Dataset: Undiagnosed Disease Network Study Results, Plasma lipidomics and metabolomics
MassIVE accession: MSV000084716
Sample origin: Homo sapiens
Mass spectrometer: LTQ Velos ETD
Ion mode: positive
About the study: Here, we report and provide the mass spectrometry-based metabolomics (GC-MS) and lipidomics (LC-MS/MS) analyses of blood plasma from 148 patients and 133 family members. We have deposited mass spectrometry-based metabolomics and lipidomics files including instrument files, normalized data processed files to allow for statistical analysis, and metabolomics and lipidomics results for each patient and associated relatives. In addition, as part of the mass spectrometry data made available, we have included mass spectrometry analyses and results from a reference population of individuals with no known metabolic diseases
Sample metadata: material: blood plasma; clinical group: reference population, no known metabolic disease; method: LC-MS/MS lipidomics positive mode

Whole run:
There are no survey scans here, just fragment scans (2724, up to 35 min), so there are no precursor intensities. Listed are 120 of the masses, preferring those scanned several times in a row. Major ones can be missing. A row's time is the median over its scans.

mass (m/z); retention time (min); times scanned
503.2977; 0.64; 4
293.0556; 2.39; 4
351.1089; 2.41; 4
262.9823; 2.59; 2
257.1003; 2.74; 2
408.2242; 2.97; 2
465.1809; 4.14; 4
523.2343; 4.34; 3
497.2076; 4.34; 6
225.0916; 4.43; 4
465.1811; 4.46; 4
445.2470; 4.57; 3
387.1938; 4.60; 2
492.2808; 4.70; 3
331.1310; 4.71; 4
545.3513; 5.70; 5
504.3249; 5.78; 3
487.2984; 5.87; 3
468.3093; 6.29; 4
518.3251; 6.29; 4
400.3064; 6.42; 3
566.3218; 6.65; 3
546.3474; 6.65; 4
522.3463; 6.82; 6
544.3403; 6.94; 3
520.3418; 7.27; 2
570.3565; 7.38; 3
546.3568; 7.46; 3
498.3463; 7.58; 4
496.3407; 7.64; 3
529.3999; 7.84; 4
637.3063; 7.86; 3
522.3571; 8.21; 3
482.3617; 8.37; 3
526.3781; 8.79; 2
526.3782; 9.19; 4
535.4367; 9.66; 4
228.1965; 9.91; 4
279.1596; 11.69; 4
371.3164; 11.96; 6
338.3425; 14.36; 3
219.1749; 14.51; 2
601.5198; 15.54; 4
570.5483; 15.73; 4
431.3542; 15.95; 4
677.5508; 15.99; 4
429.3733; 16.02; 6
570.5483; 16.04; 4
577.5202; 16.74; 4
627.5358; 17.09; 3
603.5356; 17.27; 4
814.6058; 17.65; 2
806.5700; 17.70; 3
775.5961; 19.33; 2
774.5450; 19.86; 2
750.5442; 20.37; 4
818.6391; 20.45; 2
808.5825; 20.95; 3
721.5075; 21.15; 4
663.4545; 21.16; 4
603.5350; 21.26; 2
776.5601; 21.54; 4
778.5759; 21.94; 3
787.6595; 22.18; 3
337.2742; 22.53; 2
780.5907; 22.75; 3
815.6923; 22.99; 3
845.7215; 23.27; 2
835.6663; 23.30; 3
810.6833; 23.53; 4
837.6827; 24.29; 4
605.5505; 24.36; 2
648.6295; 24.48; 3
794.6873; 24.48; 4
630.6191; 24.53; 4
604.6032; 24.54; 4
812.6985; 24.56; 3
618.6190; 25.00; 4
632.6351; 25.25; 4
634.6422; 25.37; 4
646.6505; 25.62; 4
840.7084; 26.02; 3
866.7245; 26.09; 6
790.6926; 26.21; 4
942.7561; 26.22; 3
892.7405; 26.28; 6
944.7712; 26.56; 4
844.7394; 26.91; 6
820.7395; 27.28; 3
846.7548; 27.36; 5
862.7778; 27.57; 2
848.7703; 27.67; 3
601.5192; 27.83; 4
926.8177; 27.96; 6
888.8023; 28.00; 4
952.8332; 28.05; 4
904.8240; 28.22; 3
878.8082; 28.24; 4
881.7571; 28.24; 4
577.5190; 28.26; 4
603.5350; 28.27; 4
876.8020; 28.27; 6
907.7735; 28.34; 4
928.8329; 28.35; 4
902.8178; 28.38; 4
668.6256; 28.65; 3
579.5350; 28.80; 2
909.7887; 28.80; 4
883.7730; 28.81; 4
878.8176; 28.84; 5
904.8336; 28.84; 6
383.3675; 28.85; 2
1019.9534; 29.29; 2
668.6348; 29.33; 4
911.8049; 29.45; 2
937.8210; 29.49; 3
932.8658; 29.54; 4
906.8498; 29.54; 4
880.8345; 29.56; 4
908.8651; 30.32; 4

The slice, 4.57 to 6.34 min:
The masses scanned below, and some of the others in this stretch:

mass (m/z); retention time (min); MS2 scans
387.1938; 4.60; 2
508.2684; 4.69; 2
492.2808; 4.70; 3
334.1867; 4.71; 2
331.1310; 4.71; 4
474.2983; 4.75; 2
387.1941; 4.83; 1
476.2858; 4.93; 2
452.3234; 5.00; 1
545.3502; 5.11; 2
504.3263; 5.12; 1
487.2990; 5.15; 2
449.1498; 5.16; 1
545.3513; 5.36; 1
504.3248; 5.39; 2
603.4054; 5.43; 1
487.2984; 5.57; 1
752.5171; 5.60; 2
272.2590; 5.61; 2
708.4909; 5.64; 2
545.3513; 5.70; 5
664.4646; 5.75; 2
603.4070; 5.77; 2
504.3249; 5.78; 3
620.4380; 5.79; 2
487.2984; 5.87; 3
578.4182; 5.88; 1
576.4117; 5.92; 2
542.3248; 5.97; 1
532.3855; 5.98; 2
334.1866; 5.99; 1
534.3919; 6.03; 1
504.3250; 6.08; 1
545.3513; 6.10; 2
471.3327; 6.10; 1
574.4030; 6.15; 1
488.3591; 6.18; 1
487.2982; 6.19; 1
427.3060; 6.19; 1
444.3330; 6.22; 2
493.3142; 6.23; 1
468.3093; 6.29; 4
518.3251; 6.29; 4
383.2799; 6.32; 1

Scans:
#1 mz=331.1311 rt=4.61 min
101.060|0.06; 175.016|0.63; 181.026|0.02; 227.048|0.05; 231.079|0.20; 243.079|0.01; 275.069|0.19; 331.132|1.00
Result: Ion formula probably C15H24O6P+. Estimated probability 0.50.
Structure candidates for C15H23O6P [M+H]+, most likely first: CCCCOP(=O)(OCC1(CO)COC1)Oc1ccccc1 (in silico): 15%; something else: 85%
Peaks: m/z 101.060 C5H9O2+; m/z 175.016 C6H8O4P+; m/z 227.048 C10H12O4P+; m/z 231.079 C10H16O4P+; m/z 275.069 C11H16O6P+ loss of C4H8; m/z 331.132 C15H24O6P+ precursor

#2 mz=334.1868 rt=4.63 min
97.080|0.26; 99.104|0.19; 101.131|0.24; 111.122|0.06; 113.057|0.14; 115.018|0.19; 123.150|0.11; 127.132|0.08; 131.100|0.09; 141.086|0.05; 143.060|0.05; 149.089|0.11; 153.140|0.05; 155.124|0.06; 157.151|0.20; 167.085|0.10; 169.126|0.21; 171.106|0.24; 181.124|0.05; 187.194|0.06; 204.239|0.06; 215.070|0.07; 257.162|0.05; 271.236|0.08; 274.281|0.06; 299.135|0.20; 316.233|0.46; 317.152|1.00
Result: The ion is C15H28NO7+. This scan alone may not settle the call. Some main peaks are unassigned, so the spectrum may be mixed.

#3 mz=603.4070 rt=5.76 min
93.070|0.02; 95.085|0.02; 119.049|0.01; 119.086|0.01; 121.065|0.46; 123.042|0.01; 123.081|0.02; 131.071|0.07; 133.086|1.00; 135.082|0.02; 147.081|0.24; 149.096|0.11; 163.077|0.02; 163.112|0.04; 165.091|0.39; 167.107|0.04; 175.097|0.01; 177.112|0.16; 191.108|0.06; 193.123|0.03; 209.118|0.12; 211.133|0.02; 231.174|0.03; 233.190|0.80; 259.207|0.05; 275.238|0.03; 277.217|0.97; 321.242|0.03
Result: Low-mass fragments fit 149.096 C10H13O+, 133.086 C6H13O3+, 131.071 C6H11O3+, 121.065 C8H9O+. Commonly read as 133.086 (polyethylene glycol unit), though other structures fit. Ranked ion formulas (unconfirmed): C39H55O5+ 0.26. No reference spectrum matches.

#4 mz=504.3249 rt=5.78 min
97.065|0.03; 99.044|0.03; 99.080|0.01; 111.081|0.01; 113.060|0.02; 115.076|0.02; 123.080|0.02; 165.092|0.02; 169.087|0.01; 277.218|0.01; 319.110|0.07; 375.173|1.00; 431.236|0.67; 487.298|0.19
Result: Ion formula probably C29H47NO4P+. Estimated probability 0.59.
Structure candidates for C29H43O4P [M+NH4]+, most likely first: CC(C)(C)c1cc2c(c(C(C)(C)C)c1)OP(=O)(O)Oc1c(cc(C(C)(C)C)cc1C(C)(C)C)C2: 47%; something else: 53%
Peaks: m/z 319.110 C17H20O4P+; m/z 375.173 C21H28O4P+; m/z 431.236 C25H36O4P+ loss of C4H11N; m/z 487.298 C29H44O4P+ loss of NH3

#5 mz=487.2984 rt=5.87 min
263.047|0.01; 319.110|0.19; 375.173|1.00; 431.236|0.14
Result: [M+H]+ of C29H43O4P; best candidate, uncertain: CC(C)(C)c1cc2c(c(C(C)(C)C)c1)OP(=O)(O)Oc1c(cc(C(C)(C)C)cc1C(C)(C)C)C2. Estimated probability 0.54. Likely class: Organic phosphoric acids and derivatives.
Structure candidates for C29H43O4P [M+H]+, most likely first: CC(C)(C)c1cc2c(c(C(C)(C)C)c1)OP(=O)(O)Oc1c(cc(C(C)(C)C)cc1C(C)(C)C)C2: 54%; CC(C)(C)c1ccc2c(C(C)(C)C)c1Cc1c(C(C)(C)C)ccc(c1C(C)(C)C)OP(=O)(O)O2: 4%; COP1(=O)Oc2c(cc(C(C)(C)C)cc2C(C)(C)C)-c2cc(C(C)(C)C)cc(C(C)(C)C)c2O1: 4%; CC(C)(C)c1cc2c(c(C(C)(C)C)c1)Cc1c(cc(C(C)(C)C)cc1C(C)(C)C)OP(=O)(O)O2: 4%; something else: 34%
Peaks: m/z 319.110 C17H20O4P+; m/z 375.173 C21H28O4P+; m/z 431.236 C25H36O4P+ loss of C4H8

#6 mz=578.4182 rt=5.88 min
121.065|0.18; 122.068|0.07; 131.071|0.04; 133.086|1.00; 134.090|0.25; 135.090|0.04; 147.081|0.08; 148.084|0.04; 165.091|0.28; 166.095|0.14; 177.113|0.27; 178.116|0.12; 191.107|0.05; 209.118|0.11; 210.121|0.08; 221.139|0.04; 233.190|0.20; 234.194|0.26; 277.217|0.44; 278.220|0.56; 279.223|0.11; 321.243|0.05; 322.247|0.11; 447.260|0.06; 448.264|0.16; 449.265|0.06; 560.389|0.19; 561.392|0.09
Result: C30H58NO9+; most likely C30H54O9 as [M+NH4]+. No structure assigned. The selected precursor is its M+2 isotope peak. Estimated probability 0.82.

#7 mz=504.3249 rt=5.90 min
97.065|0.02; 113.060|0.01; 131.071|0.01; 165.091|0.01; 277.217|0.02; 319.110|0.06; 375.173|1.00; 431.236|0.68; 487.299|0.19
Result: Ion formula probably C29H47NO4P+. Estimated probability 0.59.
Structure candidates for C29H43O4P [M+NH4]+, most likely first: CC(C)(C)c1cc2c(c(C(C)(C)C)c1)OP(=O)(O)Oc1c(cc(C(C)(C)C)cc1C(C)(C)C)C2: 47%; something else: 53%
Peaks: m/z 319.110 C17H20O4P+; m/z 375.173 C21H28O4P+; m/z 431.236 C25H36O4P+ loss of C4H11N; m/z 487.299 C29H44O4P+ loss of NH3

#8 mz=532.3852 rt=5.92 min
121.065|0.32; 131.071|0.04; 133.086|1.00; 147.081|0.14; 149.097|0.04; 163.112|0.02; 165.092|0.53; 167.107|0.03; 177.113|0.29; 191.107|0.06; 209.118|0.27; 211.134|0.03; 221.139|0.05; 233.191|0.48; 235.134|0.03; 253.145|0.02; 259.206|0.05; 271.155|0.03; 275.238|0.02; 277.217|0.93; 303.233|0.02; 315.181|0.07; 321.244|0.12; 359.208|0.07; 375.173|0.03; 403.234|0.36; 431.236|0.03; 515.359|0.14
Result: Likely CC(C)(C)CC(C)(C)c1ccc(OCCOCCOCCOCCOCCOCCOCCO)cc1 (C28H50O8, [M+NH4]+). Estimated probability 0.73. Likely class: Benzene and substituted derivatives.
Structure candidates for C28H50O8 [M+NH4]+, most likely first: CC(C)(C)CC(C)(C)c1ccc(OCCOCCOCCOCCOCCOCCOCCO)cc1: 73%; something else: 27%
Peaks: m/z 121.065 C8H9O+; m/z 147.081 C10H11O+; m/z 149.097 C10H13O+; m/z 165.092 C10H13O2+; m/z 191.107 C12H15O2+; m/z 209.118 C12H17O3+; m/z 233.191 C16H25O+ from *CCOc1ccc(C(C)(C)CC(C)(C)C)cc1; m/z 259.206 C18H27O+; m/z 277.217 C18H29O2+ from *CCOCCOc1ccc(C(C)(C)CC(C)(C)C)cc1; m/z 315.181 C16H27O6+; m/z 359.208 C18H31O7+; m/z 403.234 C20H35O8+ from *c1ccc(OCCOCCOCCOCCOCCOCCOCCO)cc1; m/z 515.359 C28H51O8+ loss of NH3

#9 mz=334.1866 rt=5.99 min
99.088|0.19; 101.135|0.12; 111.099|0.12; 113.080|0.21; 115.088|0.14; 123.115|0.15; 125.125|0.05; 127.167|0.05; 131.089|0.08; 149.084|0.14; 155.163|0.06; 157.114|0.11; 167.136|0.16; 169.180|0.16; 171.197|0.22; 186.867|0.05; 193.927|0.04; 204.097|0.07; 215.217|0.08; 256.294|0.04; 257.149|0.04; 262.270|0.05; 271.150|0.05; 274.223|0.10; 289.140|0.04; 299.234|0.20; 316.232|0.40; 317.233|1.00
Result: The ion is C15H28NO7+. This scan alone may not settle the call. Some main peaks are unassigned, so the spectrum may be mixed.

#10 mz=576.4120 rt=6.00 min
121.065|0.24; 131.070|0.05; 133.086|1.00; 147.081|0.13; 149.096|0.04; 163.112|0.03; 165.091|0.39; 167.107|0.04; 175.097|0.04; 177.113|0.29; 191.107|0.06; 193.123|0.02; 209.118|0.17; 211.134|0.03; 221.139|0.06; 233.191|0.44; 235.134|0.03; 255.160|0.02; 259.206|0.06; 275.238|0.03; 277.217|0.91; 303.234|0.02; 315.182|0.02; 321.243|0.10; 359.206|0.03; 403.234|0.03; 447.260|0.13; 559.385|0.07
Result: [M+NH4]+ of C30H54O9; best candidate, uncertain: Anapoe-X-114, CC(C)(C)CC(C)(C)c1ccc(OCCOCCOCCOCCOCCOCCOCCOCCO)cc1. Estimated probability 0.61. Likely class: Benzene and substituted derivatives.
Structure candidates for C30H54O9 [M+NH4]+, most likely first: Anapoe-X-114, CC(C)(C)CC(C)(C)c1ccc(OCCOCCOCCOCCOCCOCCOCCOCCO)cc1: 61%; something else: 39%
Peaks: m/z 121.065 C8H9O+; m/z 131.070 C6H11O3+; m/z 133.086 C6H13O3+; m/z 147.081 C10H11O+; m/z 149.096 C10H13O+; m/z 165.091 C10H13O2+; m/z 177.113 C8H17O4+; m/z 191.107 C12H15O2+; m/z 209.118 C12H17O3+; m/z 221.139 C10H21O5+; m/z 233.191 C16H25O+; m/z 259.206 C18H27O+; m/z 277.217 C18H29O2+; m/z 447.260 C22H39O9+; m/z 559.385 C30H55O9+ loss of NH3

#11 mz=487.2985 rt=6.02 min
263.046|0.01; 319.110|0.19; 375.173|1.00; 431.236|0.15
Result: [M+H]+ of C29H43O4P; best candidate, uncertain: CC(C)(C)c1cc2c(c(C(C)(C)C)c1)OP(=O)(O)Oc1c(cc(C(C)(C)C)cc1C(C)(C)C)C2. Estimated probability 0.54. Likely class: Organic phosphoric acids and derivatives.
Structure candidates for C29H43O4P [M+H]+, most likely first: CC(C)(C)c1cc2c(c(C(C)(C)C)c1)OP(=O)(O)Oc1c(cc(C(C)(C)C)cc1C(C)(C)C)C2: 54%; CC(C)(C)c1ccc2c(C(C)(C)C)c1Cc1c(C(C)(C)C)ccc(c1C(C)(C)C)OP(=O)(O)O2: 4%; COP1(=O)Oc2c(cc(C(C)(C)C)cc2C(C)(C)C)-c2cc(C(C)(C)C)cc(C(C)(C)C)c2O1: 4%; CC(C)(C)c1cc2c(c(C(C)(C)C)c1)Cc1c(cc(C(C)(C)C)cc1C(C)(C)C)OP(=O)(O)O2: 4%; something else: 34%
Peaks: m/z 319.110 C17H20O4P+; m/z 375.173 C21H28O4P+; m/z 431.236 C25H36O4P+ loss of C4H8

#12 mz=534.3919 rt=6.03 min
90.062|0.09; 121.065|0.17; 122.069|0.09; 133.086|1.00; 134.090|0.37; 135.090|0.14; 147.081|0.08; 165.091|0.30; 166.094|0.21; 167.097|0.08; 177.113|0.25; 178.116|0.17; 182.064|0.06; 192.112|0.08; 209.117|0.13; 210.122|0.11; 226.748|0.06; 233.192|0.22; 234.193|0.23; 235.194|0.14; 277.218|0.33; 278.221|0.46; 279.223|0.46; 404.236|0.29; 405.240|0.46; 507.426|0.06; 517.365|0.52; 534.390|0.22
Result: Ion formula probably C28H54NO8+. The selected precursor is its M+2 isotope peak.

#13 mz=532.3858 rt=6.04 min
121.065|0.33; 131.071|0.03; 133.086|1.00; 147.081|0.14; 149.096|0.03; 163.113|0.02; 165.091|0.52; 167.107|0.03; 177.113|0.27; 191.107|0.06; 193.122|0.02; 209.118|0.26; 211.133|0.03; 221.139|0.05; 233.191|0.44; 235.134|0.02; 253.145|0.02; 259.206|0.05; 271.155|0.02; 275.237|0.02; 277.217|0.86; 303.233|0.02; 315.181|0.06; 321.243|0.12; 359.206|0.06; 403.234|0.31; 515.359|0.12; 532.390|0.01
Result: Likely CC(C)(C)CC(C)(C)c1ccc(OCCOCCOCCOCCOCCOCCOCCO)cc1 (C28H50O8, [M+NH4]+). Estimated probability 0.74. Likely class: Benzene and substituted derivatives.
Structure candidates for C28H50O8 [M+NH4]+, most likely first: CC(C)(C)CC(C)(C)c1ccc(OCCOCCOCCOCCOCCOCCOCCO)cc1: 74%; something else: 26%
Peaks: m/z 121.065 C8H9O+; m/z 147.081 C10H11O+; m/z 165.091 C10H13O2+; m/z 191.107 C12H15O2+; m/z 209.118 C12H17O3+; m/z 233.191 C16H25O+ from *CCOc1ccc(C(C)(C)CC(C)(C)C)cc1; m/z 259.206 C18H27O+; m/z 277.217 C18H29O2+ from *CCOCCOc1ccc(C(C)(C)CC(C)(C)C)cc1; m/z 315.181 C16H27O6+; m/z 359.206 C18H31O7+; m/z 403.234 C20H35O8+ from *c1ccc(OCCOCCOCCOCCOCCOCCOCCO)cc1; m/z 515.359 C28H51O8+ loss of NH3; m/z 532.390 C28H54NO8+ precursor

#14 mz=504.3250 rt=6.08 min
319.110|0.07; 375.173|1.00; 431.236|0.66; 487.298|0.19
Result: Ion formula probably C29H47NO4P+. Estimated probability 0.59.
Structure candidates for C29H43O4P [M+NH4]+, most likely first: CC(C)(C)c1cc2c(c(C(C)(C)C)c1)OP(=O)(O)Oc1c(cc(C(C)(C)C)cc1C(C)(C)C)C2: 47%; something else: 53%
Peaks: m/z 319.110 C17H20O4P+; m/z 375.173 C21H28O4P+; m/z 431.236 C25H36O4P+ loss of C4H11N; m/z 487.298 C29H44O4P+ loss of NH3

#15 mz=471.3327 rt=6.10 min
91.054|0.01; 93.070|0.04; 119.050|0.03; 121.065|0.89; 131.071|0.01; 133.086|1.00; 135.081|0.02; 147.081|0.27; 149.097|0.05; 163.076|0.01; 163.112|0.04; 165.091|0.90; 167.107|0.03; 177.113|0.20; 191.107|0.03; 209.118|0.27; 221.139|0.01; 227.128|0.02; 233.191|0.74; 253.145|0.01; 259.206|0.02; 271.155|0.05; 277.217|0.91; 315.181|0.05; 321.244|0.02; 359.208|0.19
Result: [M+H]+ of C26H46O7; best candidate, uncertain: CC(C)(C)CC(C)(C)c1ccc(OCCOCCOCCOCCOCCOCCO)cc1. Estimated probability 0.67. Likely class: Benzene and substituted derivatives.
Structure candidates for C26H46O7 [M+H]+, most likely first: CC(C)(C)CC(C)(C)c1ccc(OCCOCCOCCOCCOCCOCCO)cc1: 67%; something else: 33%
Peaks: m/z 121.065 C8H9O+; m/z 147.081 C10H11O+; m/z 149.097 C10H13O+; m/z 165.091 C10H13O2+; m/z 209.118 C12H17O3+; m/z 233.191 C16H25O+; m/z 271.155 C14H23O5+; m/z 277.217 C18H29O2+; m/z 315.181 C16H27O6+; m/z 359.208 C18H31O7+

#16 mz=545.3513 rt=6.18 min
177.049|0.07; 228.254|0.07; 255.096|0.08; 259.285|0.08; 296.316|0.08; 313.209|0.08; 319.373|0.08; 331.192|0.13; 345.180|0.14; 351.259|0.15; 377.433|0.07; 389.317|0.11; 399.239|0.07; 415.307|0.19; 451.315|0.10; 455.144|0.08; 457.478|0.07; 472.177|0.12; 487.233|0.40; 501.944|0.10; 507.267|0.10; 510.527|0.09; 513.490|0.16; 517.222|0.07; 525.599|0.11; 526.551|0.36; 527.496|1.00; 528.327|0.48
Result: Ion formula probably C31H50N2O4P+. This ion alone may not settle the call. Some main peaks are unassigned, so the spectrum may be mixed.

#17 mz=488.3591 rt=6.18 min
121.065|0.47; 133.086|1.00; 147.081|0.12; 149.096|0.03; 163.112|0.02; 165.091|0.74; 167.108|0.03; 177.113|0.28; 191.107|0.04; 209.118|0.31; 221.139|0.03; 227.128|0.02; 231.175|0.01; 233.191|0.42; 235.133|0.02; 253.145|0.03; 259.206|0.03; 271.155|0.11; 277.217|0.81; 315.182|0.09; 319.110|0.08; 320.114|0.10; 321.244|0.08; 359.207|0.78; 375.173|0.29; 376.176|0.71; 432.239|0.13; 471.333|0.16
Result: Comes out with scan 15, and together they fit one molecule, C26H46O7, as [M+H]+ there and [M+NH4]+ here. Likely CC(C)(C)CC(C)(C)c1ccc(OCCOCCOCCOCCOCCOCCO)cc1 (C26H46O7, [M+NH4]+). Estimated probability 0.71. Likely class: Benzene and substituted derivatives.
Structure candidates for C26H46O7 [M+NH4]+, most likely first: CC(C)(C)CC(C)(C)c1ccc(OCCOCCOCCOCCOCCOCCO)cc1: 71%; something else: 29%
Peaks: m/z 121.065 C8H9O+; m/z 147.081 C10H11O+; m/z 165.091 C10H13O2+; m/z 209.118 C12H17O3+; m/z 233.191 C16H25O+ from *CCOc1ccc(C(C)(C)CC(C)(C)C)cc1; m/z 271.155 C14H23O5+; m/z 315.182 C16H27O6+; m/z 359.207 C18H31O7+ from *c1ccc(OCCOCCOCCOCCOCCOCCO)cc1; m/z 471.333 C26H47O7+ loss of NH3

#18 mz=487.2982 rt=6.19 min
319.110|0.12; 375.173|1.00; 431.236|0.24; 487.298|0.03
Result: [M+H]+ of C29H43O4P; best candidate, uncertain: CC(C)(C)c1cc2c(c(C(C)(C)C)c1)OP(=O)(O)Oc1c(cc(C(C)(C)C)cc1C(C)(C)C)C2. Estimated probability 0.52. Likely class: Organic phosphoric acids and derivatives.
Structure candidates for C29H43O4P [M+H]+, most likely first: CC(C)(C)c1cc2c(c(C(C)(C)C)c1)OP(=O)(O)Oc1c(cc(C(C)(C)C)cc1C(C)(C)C)C2: 52%; CC(C)(C)c1ccc2c(C(C)(C)C)c1Cc1c(C(C)(C)C)ccc(c1C(C)(C)C)OP(=O)(O)O2: 4%; COP1(=O)Oc2c(cc(C(C)(C)C)cc2C(C)(C)C)-c2cc(C(C)(C)C)cc(C(C)(C)C)c2O1: 4%; CC(C)(C)c1cc2c(c(C(C)(C)C)c1)Cc1c(cc(C(C)(C)C)cc1C(C)(C)C)OP(=O)(O)O2: 4%; something else: 36%
Peaks: m/z 319.110 C17H20O4P+; m/z 375.173 C21H28O4P+; m/z 431.236 C25H36O4P+ loss of C4H8; m/z 487.298 C29H44O4P+ precursor

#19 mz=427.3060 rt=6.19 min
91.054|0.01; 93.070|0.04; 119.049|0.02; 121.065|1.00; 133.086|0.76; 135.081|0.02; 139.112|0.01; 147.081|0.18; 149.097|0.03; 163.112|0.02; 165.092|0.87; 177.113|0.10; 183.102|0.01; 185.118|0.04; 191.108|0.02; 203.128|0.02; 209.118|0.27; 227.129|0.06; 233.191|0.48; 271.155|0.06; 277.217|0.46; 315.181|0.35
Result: [M+H]+ of C24H42O6; best candidate, uncertain: CC(C)(C)CC(C)(C)c1ccc(OCCOCCOCCOCCOCCO)cc1. Estimated probability 0.69. Likely class: Benzene and substituted derivatives.
Structure candidates for C24H42O6 [M+H]+, most likely first: CC(C)(C)CC(C)(C)c1ccc(OCCOCCOCCOCCOCCO)cc1: 69%; CCCCCC(C)(C)c1ccc(OCCOCCOCCOCCOCCO)cc1: 4%; something else: 27%
Peaks: m/z 93.070 C7H9+; m/z 121.065 C8H9O+; m/z 147.081 C10H11O+; m/z 165.092 C10H13O2+; m/z 209.118 C12H17O3+; m/z 227.129 C12H19O4+; m/z 233.191 C16H25O+; m/z 271.155 C14H23O5+; m/z 277.217 C18H29O2+; m/z 315.181 C16H27O6+

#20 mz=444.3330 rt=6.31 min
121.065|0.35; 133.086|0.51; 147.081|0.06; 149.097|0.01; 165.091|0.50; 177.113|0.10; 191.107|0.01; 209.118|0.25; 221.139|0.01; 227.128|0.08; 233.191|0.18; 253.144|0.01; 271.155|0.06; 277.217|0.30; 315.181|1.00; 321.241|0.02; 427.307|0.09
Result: Appears at about the same time as scan 19, and together they fit one molecule, C24H42O6, as [M+H]+ there and [M+NH4]+ here. Likely CC(C)(C)CC(C)(C)c1ccc(OCCOCCOCCOCCOCCO)cc1 (C24H42O6, [M+NH4]+). Estimated probability 0.71. Likely class: Benzene and substituted derivatives.
Structure candidates for C24H42O6 [M+NH4]+, most likely first: CC(C)(C)CC(C)(C)c1ccc(OCCOCCOCCOCCOCCO)cc1: 71%; CCCCCC(C)(C)c1ccc(OCCOCCOCCOCCOCCO)cc1: 4%; something else: 25%
Peaks: m/z 121.065 C8H9O+; m/z 147.081 C10H11O+; m/z 165.091 C10H13O2+; m/z 209.118 C12H17O3+; m/z 227.128 C12H19O4+; m/z 233.191 C16H25O+ from *CCOc1ccc(C(C)(C)CC(C)(C)C)cc1; m/z 271.155 C14H23O5+; m/z 315.181 C16H27O6+ from *c1ccc(OCCOCCOCCOCCOCCO)cc1; m/z 427.307 C24H43O6+ loss of NH3

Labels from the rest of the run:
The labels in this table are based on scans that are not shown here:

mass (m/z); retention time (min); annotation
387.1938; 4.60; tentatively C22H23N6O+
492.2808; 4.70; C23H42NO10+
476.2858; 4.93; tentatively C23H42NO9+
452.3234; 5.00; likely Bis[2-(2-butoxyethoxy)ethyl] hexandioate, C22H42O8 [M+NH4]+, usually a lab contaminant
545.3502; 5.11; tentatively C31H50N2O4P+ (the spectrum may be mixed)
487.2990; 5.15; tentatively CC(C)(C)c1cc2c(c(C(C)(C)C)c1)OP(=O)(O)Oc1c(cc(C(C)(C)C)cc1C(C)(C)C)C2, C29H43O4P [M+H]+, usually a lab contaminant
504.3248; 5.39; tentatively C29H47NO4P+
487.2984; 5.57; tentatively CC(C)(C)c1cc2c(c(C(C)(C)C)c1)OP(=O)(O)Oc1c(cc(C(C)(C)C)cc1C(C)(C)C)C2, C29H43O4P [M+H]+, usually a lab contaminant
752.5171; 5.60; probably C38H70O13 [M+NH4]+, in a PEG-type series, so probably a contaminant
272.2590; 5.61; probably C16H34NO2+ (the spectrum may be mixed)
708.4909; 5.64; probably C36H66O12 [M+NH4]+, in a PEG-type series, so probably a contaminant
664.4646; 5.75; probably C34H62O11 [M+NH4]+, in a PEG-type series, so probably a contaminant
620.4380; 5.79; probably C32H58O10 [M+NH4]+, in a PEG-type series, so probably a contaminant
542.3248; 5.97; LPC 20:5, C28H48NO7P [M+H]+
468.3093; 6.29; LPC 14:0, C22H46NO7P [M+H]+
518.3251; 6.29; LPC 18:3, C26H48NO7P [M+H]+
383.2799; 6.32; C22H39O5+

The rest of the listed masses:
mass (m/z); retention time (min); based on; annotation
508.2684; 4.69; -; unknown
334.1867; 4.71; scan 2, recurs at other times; probably C15H28NO7+ (the spectrum may be mixed) (perhaps background, or a peak's tail)
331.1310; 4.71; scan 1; tentatively C15H24O6P+
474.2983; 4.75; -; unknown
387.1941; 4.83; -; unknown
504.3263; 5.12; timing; probably [M+NH4]+ of the molecule that gives 487.2990 (C29H43O4P), usually a lab contaminant
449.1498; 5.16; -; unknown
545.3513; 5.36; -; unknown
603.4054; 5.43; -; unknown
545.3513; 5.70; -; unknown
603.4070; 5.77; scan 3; unknown
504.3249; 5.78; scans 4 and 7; tentatively C29H47NO4P+
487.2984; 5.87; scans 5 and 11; tentatively CC(C)(C)c1cc2c(c(C(C)(C)C)c1)OP(=O)(O)Oc1c(cc(C(C)(C)C)cc1C(C)(C)C)C2, C29H43O4P [M+H]+, usually a lab contaminant
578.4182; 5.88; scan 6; perhaps an isotope peak of C30H58NO9+, in a PEG-type series, so probably a contaminant
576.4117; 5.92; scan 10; tentatively Anapoe-X-114, C30H54O9 [M+NH4]+, usually a lab contaminant
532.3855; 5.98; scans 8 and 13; likely CC(C)(C)CC(C)(C)c1ccc(OCCOCCOCCOCCOCCOCCOCCO)cc1, C28H50O8 [M+NH4]+, usually a lab contaminant
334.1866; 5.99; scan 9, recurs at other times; probably C15H28NO7+ (the spectrum may be mixed) (perhaps background, or a peak's tail)
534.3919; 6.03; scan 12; perhaps an isotope peak of C28H54NO8+, in a PEG-type series, so probably a contaminant
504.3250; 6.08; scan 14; tentatively C29H47NO4P+
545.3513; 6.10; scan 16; tentatively C31H50N2O4P+ (the spectrum may be mixed)
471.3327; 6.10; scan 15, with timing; probably [M+H]+ of the molecule that gives 488.3591 (C26H46O7), usually a lab contaminant
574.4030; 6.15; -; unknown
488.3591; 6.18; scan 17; likely CC(C)(C)CC(C)(C)c1ccc(OCCOCCOCCOCCOCCOCCO)cc1, C26H46O7 [M+NH4]+, usually a lab contaminant
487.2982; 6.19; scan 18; tentatively CC(C)(C)c1cc2c(c(C(C)(C)C)c1)OP(=O)(O)Oc1c(cc(C(C)(C)C)cc1C(C)(C)C)C2, C29H43O4P [M+H]+, usually a lab contaminant
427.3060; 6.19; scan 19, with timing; probably [M+H]+ of the molecule that gives 444.3330 (likely CC(C)(C)CC(C)(C)c1ccc(OCCOCCOCCOCCOCCO)cc1), usually a lab contaminant
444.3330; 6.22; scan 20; likely CC(C)(C)CC(C)(C)c1ccc(OCCOCCOCCOCCOCCO)cc1, C24H42O6 [M+NH4]+, usually a lab contaminant
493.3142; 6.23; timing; probably [M+Na]+ of the molecule that gives 488.3591 (C26H46O7), usually a lab contaminant

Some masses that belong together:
- At 5.15 min, 2 masses probably come from one molecule, tentatively CC(C)(C)c1cc2c(c(C(C)(C)C)c1)OP(=O)(O)Oc1c(cc(C(C)(C)C)cc1C(C)(C)C)C2 (C29H43O4P), usually a lab contaminant: 487.2990 [M+H]+ and 504.3263 [M+NH4]+.
- At 6.18 min, 3 masses probably come from one molecule, likely CC(C)(C)CC(C)(C)c1ccc(OCCOCCOCCOCCOCCOCCO)cc1 (C26H46O7), usually a lab contaminant: 488.3591 [M+NH4]+, 471.3327 [M+H]+ and 493.3142 [M+Na]+.
- At 6.22 min, 2 masses probably come from one molecule, likely CC(C)(C)CC(C)(C)c1ccc(OCCOCCOCCOCCOCCO)cc1 (C24H42O6), usually a lab contaminant: 444.3330 [M+NH4]+ and 427.3060 [M+H]+.